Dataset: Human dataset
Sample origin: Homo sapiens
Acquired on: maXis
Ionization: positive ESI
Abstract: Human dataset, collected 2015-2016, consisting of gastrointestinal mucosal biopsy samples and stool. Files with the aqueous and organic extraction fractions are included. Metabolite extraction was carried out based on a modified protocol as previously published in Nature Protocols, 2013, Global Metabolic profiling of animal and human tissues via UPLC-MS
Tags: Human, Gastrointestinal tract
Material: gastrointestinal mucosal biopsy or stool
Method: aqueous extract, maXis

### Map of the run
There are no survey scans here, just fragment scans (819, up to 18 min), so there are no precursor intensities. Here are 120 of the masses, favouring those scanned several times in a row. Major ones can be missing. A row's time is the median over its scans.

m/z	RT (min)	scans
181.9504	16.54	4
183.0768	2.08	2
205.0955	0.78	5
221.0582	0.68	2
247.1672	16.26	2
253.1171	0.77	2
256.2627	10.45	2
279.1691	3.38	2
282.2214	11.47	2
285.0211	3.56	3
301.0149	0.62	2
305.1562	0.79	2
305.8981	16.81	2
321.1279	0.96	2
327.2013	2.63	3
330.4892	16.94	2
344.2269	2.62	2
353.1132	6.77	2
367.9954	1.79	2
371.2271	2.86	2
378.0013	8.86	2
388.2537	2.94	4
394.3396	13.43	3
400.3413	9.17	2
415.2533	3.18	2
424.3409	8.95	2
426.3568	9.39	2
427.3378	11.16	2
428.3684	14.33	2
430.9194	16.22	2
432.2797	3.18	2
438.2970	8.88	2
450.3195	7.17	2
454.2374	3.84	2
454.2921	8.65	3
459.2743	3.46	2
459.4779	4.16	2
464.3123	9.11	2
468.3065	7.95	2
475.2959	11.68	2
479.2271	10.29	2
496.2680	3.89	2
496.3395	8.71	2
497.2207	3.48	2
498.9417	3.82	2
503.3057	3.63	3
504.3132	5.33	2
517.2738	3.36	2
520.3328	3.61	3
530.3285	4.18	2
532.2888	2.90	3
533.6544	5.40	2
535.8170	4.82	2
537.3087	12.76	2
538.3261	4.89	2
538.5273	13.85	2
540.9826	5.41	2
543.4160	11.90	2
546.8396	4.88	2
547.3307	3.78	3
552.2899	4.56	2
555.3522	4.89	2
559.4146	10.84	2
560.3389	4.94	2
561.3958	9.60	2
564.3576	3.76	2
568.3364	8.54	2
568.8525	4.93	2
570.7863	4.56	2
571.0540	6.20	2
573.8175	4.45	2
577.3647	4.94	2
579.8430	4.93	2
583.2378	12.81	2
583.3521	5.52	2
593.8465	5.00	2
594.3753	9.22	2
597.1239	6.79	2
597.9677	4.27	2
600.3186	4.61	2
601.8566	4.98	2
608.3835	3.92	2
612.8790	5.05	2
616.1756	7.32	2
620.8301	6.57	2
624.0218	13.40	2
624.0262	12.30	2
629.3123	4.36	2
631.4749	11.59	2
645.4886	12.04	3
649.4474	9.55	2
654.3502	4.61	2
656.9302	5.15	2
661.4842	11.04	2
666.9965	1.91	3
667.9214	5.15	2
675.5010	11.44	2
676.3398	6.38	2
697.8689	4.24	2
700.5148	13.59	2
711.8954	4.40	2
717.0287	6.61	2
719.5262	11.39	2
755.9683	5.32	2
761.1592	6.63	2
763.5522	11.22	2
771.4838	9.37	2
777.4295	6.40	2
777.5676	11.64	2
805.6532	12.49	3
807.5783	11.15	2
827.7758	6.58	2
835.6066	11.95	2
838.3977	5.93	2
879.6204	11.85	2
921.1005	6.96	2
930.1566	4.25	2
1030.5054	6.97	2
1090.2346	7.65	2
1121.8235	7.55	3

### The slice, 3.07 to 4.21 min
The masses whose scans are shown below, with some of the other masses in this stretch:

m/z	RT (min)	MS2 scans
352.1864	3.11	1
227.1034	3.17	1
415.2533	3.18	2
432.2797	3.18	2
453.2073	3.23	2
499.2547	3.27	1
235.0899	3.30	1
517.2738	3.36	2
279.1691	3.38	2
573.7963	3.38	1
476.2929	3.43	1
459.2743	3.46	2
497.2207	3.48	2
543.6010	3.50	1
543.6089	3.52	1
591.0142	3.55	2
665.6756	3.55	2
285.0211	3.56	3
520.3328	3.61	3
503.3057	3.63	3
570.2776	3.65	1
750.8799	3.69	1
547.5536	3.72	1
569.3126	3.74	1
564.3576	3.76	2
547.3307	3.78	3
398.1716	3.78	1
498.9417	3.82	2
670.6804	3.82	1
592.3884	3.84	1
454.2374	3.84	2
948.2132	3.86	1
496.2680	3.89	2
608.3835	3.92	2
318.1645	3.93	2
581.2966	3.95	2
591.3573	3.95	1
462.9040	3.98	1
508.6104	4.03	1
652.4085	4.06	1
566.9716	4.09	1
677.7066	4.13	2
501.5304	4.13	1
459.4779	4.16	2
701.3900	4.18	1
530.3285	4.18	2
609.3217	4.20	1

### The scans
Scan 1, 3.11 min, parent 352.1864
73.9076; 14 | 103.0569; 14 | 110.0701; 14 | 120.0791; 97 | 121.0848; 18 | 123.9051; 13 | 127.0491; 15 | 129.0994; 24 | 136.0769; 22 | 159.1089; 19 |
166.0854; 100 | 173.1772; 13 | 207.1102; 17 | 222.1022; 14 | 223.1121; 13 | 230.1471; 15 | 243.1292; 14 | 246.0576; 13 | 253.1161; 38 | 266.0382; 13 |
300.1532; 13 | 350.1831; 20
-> Tentative composition C17H26N3O5+.

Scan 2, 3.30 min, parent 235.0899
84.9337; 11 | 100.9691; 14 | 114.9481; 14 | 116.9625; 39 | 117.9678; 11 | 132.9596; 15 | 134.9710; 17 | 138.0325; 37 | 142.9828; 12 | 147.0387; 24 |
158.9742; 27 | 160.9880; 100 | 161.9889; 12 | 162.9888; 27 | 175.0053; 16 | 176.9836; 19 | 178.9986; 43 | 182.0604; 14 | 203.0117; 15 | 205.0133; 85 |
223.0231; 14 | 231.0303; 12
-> Likely iron adduct ion: FeC11H19N2+. A better scan would help confirm this.

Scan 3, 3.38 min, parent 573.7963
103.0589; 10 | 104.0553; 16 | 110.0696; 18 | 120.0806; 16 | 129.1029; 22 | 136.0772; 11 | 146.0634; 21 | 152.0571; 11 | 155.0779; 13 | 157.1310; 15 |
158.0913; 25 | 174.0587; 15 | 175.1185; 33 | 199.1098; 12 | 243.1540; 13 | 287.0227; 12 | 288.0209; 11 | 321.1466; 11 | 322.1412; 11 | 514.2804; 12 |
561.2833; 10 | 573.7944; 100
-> Low-mass fragments fit 129.1029 C6H13N2O+, 120.0806 C8H10N+. Commonly read as 120.0806 (phenylalanine immonium), though other structures fit.

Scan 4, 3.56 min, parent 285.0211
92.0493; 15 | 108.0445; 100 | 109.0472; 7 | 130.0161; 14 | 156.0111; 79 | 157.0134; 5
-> [M+H]+ of C10H9ClN4O2S, probably Sulfachloropyridazine, Nc1ccc(S(=O)(=O)Nc2ccc(Cl)nn2)cc1. Likely class: Benzene and substituted derivatives.
Chance of each structure for C10H9ClN4O2S [M+H]+: Sulfachloropyridazine, Nc1ccc(S(=O)(=O)Nc2ccc(Cl)nn2)cc1 78% | Sulfaclozine, Nc1ccc(S(=O)(=O)Nc2cncc(Cl)n2)cc1 4% | something else 18%
Annotated peaks: 92.0493: C6H6N+ (piece *c1ccc(N)cc1) | 108.0445: C6H6NO+ | 130.0161: C4H5ClN3+ (piece *Nc1ccc(Cl)nn1) | 156.0111: C6H6NO2S+ (piece *S(=O)(=O)c1ccc(N)cc1)

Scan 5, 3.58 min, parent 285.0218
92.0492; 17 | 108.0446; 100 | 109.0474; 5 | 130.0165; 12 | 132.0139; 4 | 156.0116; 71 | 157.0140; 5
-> [M+H]+ of C10H9ClN4O2S; probably Sulfachloropyridazine, Nc1ccc(S(=O)(=O)Nc2ccc(Cl)nn2)cc1 or a near isomer. Likely class: Benzene and substituted derivatives.
Chance of each structure for C10H9ClN4O2S [M+H]+: Sulfachloropyridazine, Nc1ccc(S(=O)(=O)Nc2ccc(Cl)nn2)cc1 40% | Sulfaclozine, Nc1ccc(S(=O)(=O)Nc2cncc(Cl)n2)cc1 6% | something else 54%
Annotated peaks: 92.0492: C6H6N+ | 108.0446: C6H6NO+ | 130.0165: C4H5ClN3+ | 156.0116: C6H6NO2S+

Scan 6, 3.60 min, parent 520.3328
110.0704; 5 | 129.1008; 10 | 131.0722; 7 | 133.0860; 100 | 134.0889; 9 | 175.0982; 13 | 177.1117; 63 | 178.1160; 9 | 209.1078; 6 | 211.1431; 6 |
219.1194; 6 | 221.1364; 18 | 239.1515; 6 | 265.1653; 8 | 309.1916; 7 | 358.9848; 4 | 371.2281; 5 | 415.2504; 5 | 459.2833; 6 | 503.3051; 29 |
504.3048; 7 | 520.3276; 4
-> [M+NH4]+ of C22H46O12, probably undecaethylene glycol, OCCOCCOCCOCCOCCOCCOCCOCCOCCOCCOCCO. A better scan would help confirm this.
Chance of each structure for C22H46O12 [M+NH4]+: undecaethylene glycol, OCCOCCOCCOCCOCCOCCOCCOCCOCCOCCOCCO 73% | something else 27%
Annotated peaks: 133.0860: C6H13O3+ (piece *CCOCCOCCO) | 177.1117: C8H17O4+ (piece *CCOCCOCCOCCO) | 221.1364: C10H21O5+ (piece *CCOCCOCCOCCOCCO) | 265.1653: C12H25O6+ (piece *CCOCCOCCOCCOCCOCCO) | 371.2281: C16H35O9+ (piece *OCCOCCOCCOCCOCCOCCOCCOCCO) | 415.2504: C18H39O10+ (piece *OCCOCCOCCOCCOCCOCCOCCOCCOCCO) | 503.3051: C22H47O12+ (NH3 lost) | 520.3276: C22H50NO12+ (precursor)

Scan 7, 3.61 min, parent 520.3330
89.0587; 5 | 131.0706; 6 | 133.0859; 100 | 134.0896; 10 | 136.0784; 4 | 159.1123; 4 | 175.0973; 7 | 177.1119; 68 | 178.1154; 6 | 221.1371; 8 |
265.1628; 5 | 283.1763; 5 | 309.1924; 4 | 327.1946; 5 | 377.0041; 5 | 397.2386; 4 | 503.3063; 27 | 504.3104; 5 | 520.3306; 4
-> [M+NH4]+ of C22H46O12, probably undecaethylene glycol, OCCOCCOCCOCCOCCOCCOCCOCCOCCOCCOCCO. Likely class: Organooxygen compounds.
Chance of each structure for C22H46O12 [M+NH4]+: undecaethylene glycol, OCCOCCOCCOCCOCCOCCOCCOCCOCCOCCOCCO 88% | something else 12%
Annotated peaks: 89.0587: C4H9O2+ (piece *CCOCCO) | 131.0706: C6H11O3+ | 133.0859: C6H13O3+ (piece *CCOCCOCCO) | 175.0973: C8H15O4+ | 177.1119: C8H17O4+ (piece *CCOCCOCCOCCO) | 221.1371: C10H21O5+ (piece *CCOCCOCCOCCOCCO) | 265.1628: C12H25O6+ (piece *CCOCCOCCOCCOCCOCCO) | 503.3063: C22H47O12+ (NH3 lost) | 520.3306: C22H50NO12+ (precursor)

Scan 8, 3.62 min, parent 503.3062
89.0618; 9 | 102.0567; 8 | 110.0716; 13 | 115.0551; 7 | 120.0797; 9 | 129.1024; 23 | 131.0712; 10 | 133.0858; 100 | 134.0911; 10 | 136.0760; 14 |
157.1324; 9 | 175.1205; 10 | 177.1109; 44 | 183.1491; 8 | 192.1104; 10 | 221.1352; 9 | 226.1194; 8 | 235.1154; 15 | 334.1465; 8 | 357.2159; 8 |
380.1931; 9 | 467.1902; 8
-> Appears at about the same time as scan 6, and the two masses fit one molecule, C22H46O12, as [M+NH4]+ there and [M+H]+ here. Without that clue: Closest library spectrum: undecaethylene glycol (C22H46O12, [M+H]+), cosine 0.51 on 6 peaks; too weak to name it. Low-mass fragments fit 115.0551 C9H7+.

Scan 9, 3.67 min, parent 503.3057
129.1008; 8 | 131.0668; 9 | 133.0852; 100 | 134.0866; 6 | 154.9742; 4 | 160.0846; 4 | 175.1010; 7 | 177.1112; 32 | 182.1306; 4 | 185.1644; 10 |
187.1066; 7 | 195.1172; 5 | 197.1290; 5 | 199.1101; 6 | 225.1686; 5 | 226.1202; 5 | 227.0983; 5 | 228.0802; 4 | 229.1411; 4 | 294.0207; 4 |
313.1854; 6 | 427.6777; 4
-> Comes out with scan 6, and the two masses fit one molecule, C22H46O12, as [M+NH4]+ there and [M+H]+ here. [M+H]+ of C22H46O12, probably undecaethylene glycol, OCCOCCOCCOCCOCCOCCOCCOCCOCCOCCOCCO. Likely class: Organooxygen compounds. A better scan would help confirm this.
Chance of each structure for C22H46O12 [M+H]+: undecaethylene glycol, OCCOCCOCCOCCOCCOCCOCCOCCOCCOCCOCCO 78% | something else 22%
Annotated peaks: 133.0852: C6H13O3+ (piece *CCOCCOCCO) | 177.1112: C8H17O4+ (piece *CCOCCOCCOCCO) | 195.1172: C15H15+ | 199.1101: C14H15O+ | 229.1411: C12H21O4+ | 313.1854: C13H29O8+

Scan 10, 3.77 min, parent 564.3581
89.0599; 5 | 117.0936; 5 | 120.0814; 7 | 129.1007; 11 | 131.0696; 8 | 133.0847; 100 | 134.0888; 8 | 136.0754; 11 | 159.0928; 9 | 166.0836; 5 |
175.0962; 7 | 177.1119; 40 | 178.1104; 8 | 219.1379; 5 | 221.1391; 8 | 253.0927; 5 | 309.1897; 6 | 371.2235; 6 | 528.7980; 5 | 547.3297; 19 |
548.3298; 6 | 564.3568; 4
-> [M+NH4]+ of C24H50O13, probably dodecaethylene glycol, OCCOCCOCCOCCOCCOCCOCCOCCOCCOCCOCCOCCO. Likely class: Organooxygen compounds.
Chance of each structure for C24H50O13 [M+NH4]+: dodecaethylene glycol, OCCOCCOCCOCCOCCOCCOCCOCCOCCOCCOCCOCCO 78% | COC(COCCOCCOCCOCCOCCOCCOCCOCCOCCOCCO)OC 4% | something else 18%
Annotated peaks: 89.0599: C4H9O2+ (piece *CCOCCO) | 131.0696: C6H11O3+ | 133.0847: C6H13O3+ (piece *CCOCCOCCO) | 175.0962: C8H15O4+ | 177.1119: C8H17O4+ (piece *CCOCCOCCOCCO) | 219.1379: C14H19O2+ | 221.1391: C10H21O5+ (piece *CCOCCOCCOCCOCCO) | 253.0927: C9H17O8+ | 309.1897: C14H29O7+ (piece *CCOCCOCCOCCOCCOCCOCCO) | 371.2235: C16H35O9+ (piece *OCCOCCOCCOCCOCCOCCOCCOCCO) | 547.3297: C24H51O13+ (NH3 lost) | 548.3298: C23H50NO13+ (CH4 lost) | 564.3568: C24H54NO13+ (precursor)

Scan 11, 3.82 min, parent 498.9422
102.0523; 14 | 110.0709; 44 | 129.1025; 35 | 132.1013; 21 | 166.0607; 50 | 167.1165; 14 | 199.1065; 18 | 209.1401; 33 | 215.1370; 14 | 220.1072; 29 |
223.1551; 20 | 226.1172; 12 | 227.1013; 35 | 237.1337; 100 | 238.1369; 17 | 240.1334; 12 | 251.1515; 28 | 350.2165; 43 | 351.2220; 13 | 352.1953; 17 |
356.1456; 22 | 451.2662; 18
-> Unassigned.

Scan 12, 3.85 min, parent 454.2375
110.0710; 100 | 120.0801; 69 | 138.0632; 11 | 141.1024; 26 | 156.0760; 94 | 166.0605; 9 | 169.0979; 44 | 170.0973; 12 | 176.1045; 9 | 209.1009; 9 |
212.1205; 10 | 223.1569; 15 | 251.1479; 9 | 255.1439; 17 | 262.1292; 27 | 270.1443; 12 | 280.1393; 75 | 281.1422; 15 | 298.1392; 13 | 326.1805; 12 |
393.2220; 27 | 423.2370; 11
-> Formula candidates: C18H36N3O10+ 0.13.

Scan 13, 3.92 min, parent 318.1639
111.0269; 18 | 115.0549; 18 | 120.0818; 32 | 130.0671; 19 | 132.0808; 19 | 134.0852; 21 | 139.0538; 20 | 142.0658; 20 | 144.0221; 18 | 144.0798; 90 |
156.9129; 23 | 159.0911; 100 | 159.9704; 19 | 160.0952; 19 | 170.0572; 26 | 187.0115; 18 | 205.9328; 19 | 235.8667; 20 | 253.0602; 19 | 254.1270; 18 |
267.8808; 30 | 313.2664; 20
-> Low-mass fragments fit 142.0658 C10H8N+, 132.0808 C9H10N+, 115.0549 C9H7+.

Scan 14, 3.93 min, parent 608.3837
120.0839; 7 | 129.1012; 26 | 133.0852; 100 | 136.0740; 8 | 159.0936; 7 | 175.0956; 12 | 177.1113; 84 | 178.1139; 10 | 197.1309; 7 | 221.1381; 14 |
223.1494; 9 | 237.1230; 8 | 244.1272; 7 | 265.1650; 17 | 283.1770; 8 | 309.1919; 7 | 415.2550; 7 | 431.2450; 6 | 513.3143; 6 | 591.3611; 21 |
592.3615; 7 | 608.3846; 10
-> [M+NH4]+ of C26H54O14; best candidate, uncertain: HO-PEG13-OH, OCCOCCOCCOCCOCCOCCOCCOCCOCCOCCOCCOCCOCCO. Likely class: Organooxygen compounds.
Chance of each structure for C26H54O14 [M+NH4]+: HO-PEG13-OH, OCCOCCOCCOCCOCCOCCOCCOCCOCCOCCOCCOCCOCCO 69% | something else 31%
Annotated peaks: 133.0852: C6H13O3+ | 175.0956: C8H15O4+ | 177.1113: C8H17O4+ | 197.1309: C15H17+ | 221.1381: C10H21O5+ | 265.1650: C12H25O6+ | 309.1919: C14H29O7+ | 415.2550: C18H39O10+ | 431.2450: C18H39O11+ | 591.3611: C26H55O14+ (NH3 lost) | 608.3846: C26H58NO14+ (precursor)

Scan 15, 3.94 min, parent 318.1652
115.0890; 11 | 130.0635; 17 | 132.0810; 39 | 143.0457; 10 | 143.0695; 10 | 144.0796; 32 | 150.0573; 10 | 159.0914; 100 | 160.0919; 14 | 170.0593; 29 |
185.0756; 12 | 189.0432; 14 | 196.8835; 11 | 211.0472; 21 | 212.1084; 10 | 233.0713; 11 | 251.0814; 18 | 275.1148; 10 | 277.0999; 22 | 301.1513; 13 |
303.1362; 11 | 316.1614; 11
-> Tentative composition C13H24N3O6+. This spectrum alone may not be enough to confirm it.
Annotated peaks: 130.0635: C9H8N+ | 132.0810: C9H10N+ | 143.0457: C5H7N2O3+ | 143.0695: C7H11O3+ | 144.0796: C10H10N+ | 159.0914: C10H11N2+ | 170.0593: C11H8NO+ | 185.0756: C4H13N2O6+

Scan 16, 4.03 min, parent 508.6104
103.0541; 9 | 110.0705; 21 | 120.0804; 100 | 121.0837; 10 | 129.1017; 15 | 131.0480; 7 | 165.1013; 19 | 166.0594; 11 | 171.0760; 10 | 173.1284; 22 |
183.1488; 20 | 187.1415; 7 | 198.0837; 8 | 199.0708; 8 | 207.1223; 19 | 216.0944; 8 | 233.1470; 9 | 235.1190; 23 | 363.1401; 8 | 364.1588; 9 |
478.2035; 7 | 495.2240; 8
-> Low-mass fragments fit 120.0804 C8H10N+, 103.0541 C8H7+. Commonly read as 120.0804 (phenylalanine immonium), though other structures fit.

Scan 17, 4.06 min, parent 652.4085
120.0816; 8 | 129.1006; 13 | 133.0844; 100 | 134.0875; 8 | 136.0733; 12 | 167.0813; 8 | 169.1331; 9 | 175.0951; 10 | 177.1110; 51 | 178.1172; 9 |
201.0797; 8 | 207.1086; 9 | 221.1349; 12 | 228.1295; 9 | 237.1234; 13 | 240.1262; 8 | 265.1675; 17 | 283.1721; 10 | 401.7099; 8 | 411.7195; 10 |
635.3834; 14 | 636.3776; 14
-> [M+NH4]+ of C28H58O15, probably HO-PEG14-OH, OCCOCCOCCOCCOCCOCCOCCOCCOCCOCCOCCOCCOCCOCCO. Likely class: Organooxygen compounds.
Chance of each structure for C28H58O15 [M+NH4]+: HO-PEG14-OH, OCCOCCOCCOCCOCCOCCOCCOCCOCCOCCOCCOCCOCCOCCO 85% | something else 15%
Annotated peaks: 133.0844: C6H13O3+ (piece *CCOCCOCCO) | 175.0951: C8H15O4+ | 177.1110: C8H17O4+ (piece *CCOCCOCCOCCO) | 283.1721: C12H27O7+ (piece *OCCOCCOCCOCCOCCOCCO) | 635.3834: C28H59O15+ (NH3 lost) | 636.3776: C27H58NO15+ (CH4 lost)

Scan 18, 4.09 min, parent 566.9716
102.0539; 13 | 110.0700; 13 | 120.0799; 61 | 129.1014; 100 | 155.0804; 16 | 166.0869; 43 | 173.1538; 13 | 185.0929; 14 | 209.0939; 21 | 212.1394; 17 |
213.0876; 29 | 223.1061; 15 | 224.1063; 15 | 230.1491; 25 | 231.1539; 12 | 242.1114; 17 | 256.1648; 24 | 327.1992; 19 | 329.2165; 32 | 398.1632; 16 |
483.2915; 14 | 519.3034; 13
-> Low-mass fragments fit 102.0539 C4H8NO2+.

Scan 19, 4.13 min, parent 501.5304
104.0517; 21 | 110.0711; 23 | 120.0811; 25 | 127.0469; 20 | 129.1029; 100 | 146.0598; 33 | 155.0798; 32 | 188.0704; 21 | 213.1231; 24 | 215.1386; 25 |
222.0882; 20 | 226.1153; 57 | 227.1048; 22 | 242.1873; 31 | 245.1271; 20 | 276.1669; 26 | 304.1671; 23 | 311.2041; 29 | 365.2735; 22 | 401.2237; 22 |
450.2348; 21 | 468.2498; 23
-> Low-mass fragments fit 129.1029 C6H13N2O+, 120.0811 C8H10N+. Commonly read as 120.0811 (phenylalanine immonium), though other structures fit.

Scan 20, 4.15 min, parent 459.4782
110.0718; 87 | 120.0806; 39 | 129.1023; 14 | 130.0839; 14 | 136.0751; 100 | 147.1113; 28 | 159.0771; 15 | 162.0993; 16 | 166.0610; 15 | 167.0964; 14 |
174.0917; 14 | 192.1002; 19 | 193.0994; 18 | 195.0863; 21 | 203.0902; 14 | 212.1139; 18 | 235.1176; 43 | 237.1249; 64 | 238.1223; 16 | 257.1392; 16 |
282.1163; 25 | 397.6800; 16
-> Low-mass fragments fit 147.1113 C6H15N2O2+, 120.0806 C8H10N+. Commonly read as 120.0806 (phenylalanine immonium), though other structures fit.

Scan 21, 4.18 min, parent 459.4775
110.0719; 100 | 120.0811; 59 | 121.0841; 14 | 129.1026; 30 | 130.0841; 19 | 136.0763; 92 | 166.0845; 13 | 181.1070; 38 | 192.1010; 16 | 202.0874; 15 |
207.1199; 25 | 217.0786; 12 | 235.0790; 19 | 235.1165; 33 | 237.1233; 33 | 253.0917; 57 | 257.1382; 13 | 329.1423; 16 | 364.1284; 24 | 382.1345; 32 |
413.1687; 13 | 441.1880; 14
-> Low-mass fragments fit 136.0763 C8H10NO+, 129.1026 C6H13N2O+, 120.0811 C8H10N+. Commonly read as 136.0763 (tyrosine immonium), 120.0811 (phenylalanine immonium), though other structures fit.

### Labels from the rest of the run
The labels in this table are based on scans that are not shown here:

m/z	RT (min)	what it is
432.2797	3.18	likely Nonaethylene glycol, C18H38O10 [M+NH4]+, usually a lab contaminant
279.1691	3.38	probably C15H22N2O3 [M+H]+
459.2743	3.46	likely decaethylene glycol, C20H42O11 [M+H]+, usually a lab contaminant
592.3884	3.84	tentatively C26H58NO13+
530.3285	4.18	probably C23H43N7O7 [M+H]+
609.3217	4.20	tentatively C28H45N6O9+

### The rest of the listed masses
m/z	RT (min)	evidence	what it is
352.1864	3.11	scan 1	tentatively C17H26N3O5+
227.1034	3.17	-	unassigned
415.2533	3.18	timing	probably [M+H]+ of the molecule that gives 432.2797 (likely Nonaethylene glycol), usually a lab contaminant
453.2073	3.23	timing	probably [M+K]+ of the molecule that gives 432.2797 (likely Nonaethylene glycol), usually a lab contaminant
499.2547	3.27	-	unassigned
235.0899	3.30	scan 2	probably an iron adduct ion
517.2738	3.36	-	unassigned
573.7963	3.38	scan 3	unassigned
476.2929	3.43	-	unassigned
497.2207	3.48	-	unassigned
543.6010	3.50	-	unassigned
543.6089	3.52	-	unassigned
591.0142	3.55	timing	probably [2M+Na]+ of the molecule that gives 285.0211 (likely Sulfachloropyridazine), often an added standard
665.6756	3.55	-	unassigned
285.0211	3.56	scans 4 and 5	likely Sulfachloropyridazine, C10H9ClN4O2S [M+H]+, often an added standard
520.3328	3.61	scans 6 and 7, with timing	probably [M+NH4]+ of the molecule that gives 503.3057 (likely undecaethylene glycol), usually a lab contaminant
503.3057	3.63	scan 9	likely undecaethylene glycol, C22H46O12 [M+H]+, usually a lab contaminant
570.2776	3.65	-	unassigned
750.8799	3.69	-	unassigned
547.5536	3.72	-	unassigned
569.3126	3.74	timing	probably [M+Na]+ of the molecule that gives 564.3576 (likely dodecaethylene glycol), usually a lab contaminant
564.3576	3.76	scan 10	likely dodecaethylene glycol, C24H50O13 [M+NH4]+, usually a lab contaminant
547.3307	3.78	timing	probably [M+H]+ of the molecule that gives 564.3576 (likely dodecaethylene glycol), usually a lab contaminant
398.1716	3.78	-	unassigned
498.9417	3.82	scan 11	unassigned
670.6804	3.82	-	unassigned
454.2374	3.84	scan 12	unassigned
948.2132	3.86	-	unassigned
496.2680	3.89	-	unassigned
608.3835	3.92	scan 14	tentatively HO-PEG13-OH, C26H54O14 [M+NH4]+, usually a lab contaminant
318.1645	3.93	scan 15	tentatively C13H24N3O6+
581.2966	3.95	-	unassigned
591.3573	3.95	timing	probably [M+H]+ of the molecule that gives 608.3835 (tentatively HO-PEG13-OH), usually a lab contaminant
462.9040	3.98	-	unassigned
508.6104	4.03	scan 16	unassigned
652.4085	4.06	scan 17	likely HO-PEG14-OH, C28H58O15 [M+NH4]+, usually a lab contaminant
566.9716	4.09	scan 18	unassigned
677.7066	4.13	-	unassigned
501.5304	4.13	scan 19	unassigned
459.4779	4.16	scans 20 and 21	unassigned
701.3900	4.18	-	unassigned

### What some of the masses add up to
- At 3.18 min, 3 masses probably come from one molecule, likely Nonaethylene glycol (C18H38O10), usually a lab contaminant: 432.2797 [M+NH4]+, 415.2533 [M+H]+ and 453.2073 [M+K]+.
- At 3.56 min, 2 masses probably come from one molecule, likely Sulfachloropyridazine (C10H9ClN4O2S), often an added standard: 285.0211 [M+H]+ and 591.0142 [2M+Na]+.
- At 3.63 min, 2 masses probably come from one molecule, likely undecaethylene glycol (C22H46O12), usually a lab contaminant: 503.3057 [M+H]+ and 520.3328 [M+NH4]+.
- At 3.76 min, 3 masses probably come from one molecule, likely dodecaethylene glycol (C24H50O13), usually a lab contaminant: 564.3576 [M+NH4]+, 547.3307 [M+H]+ and 569.3126 [M+Na]+.
- At 3.92 min, 2 masses probably come from one molecule, tentatively HO-PEG13-OH (C26H54O14), usually a lab contaminant: 608.3835 [M+NH4]+ and 591.3573 [M+H]+.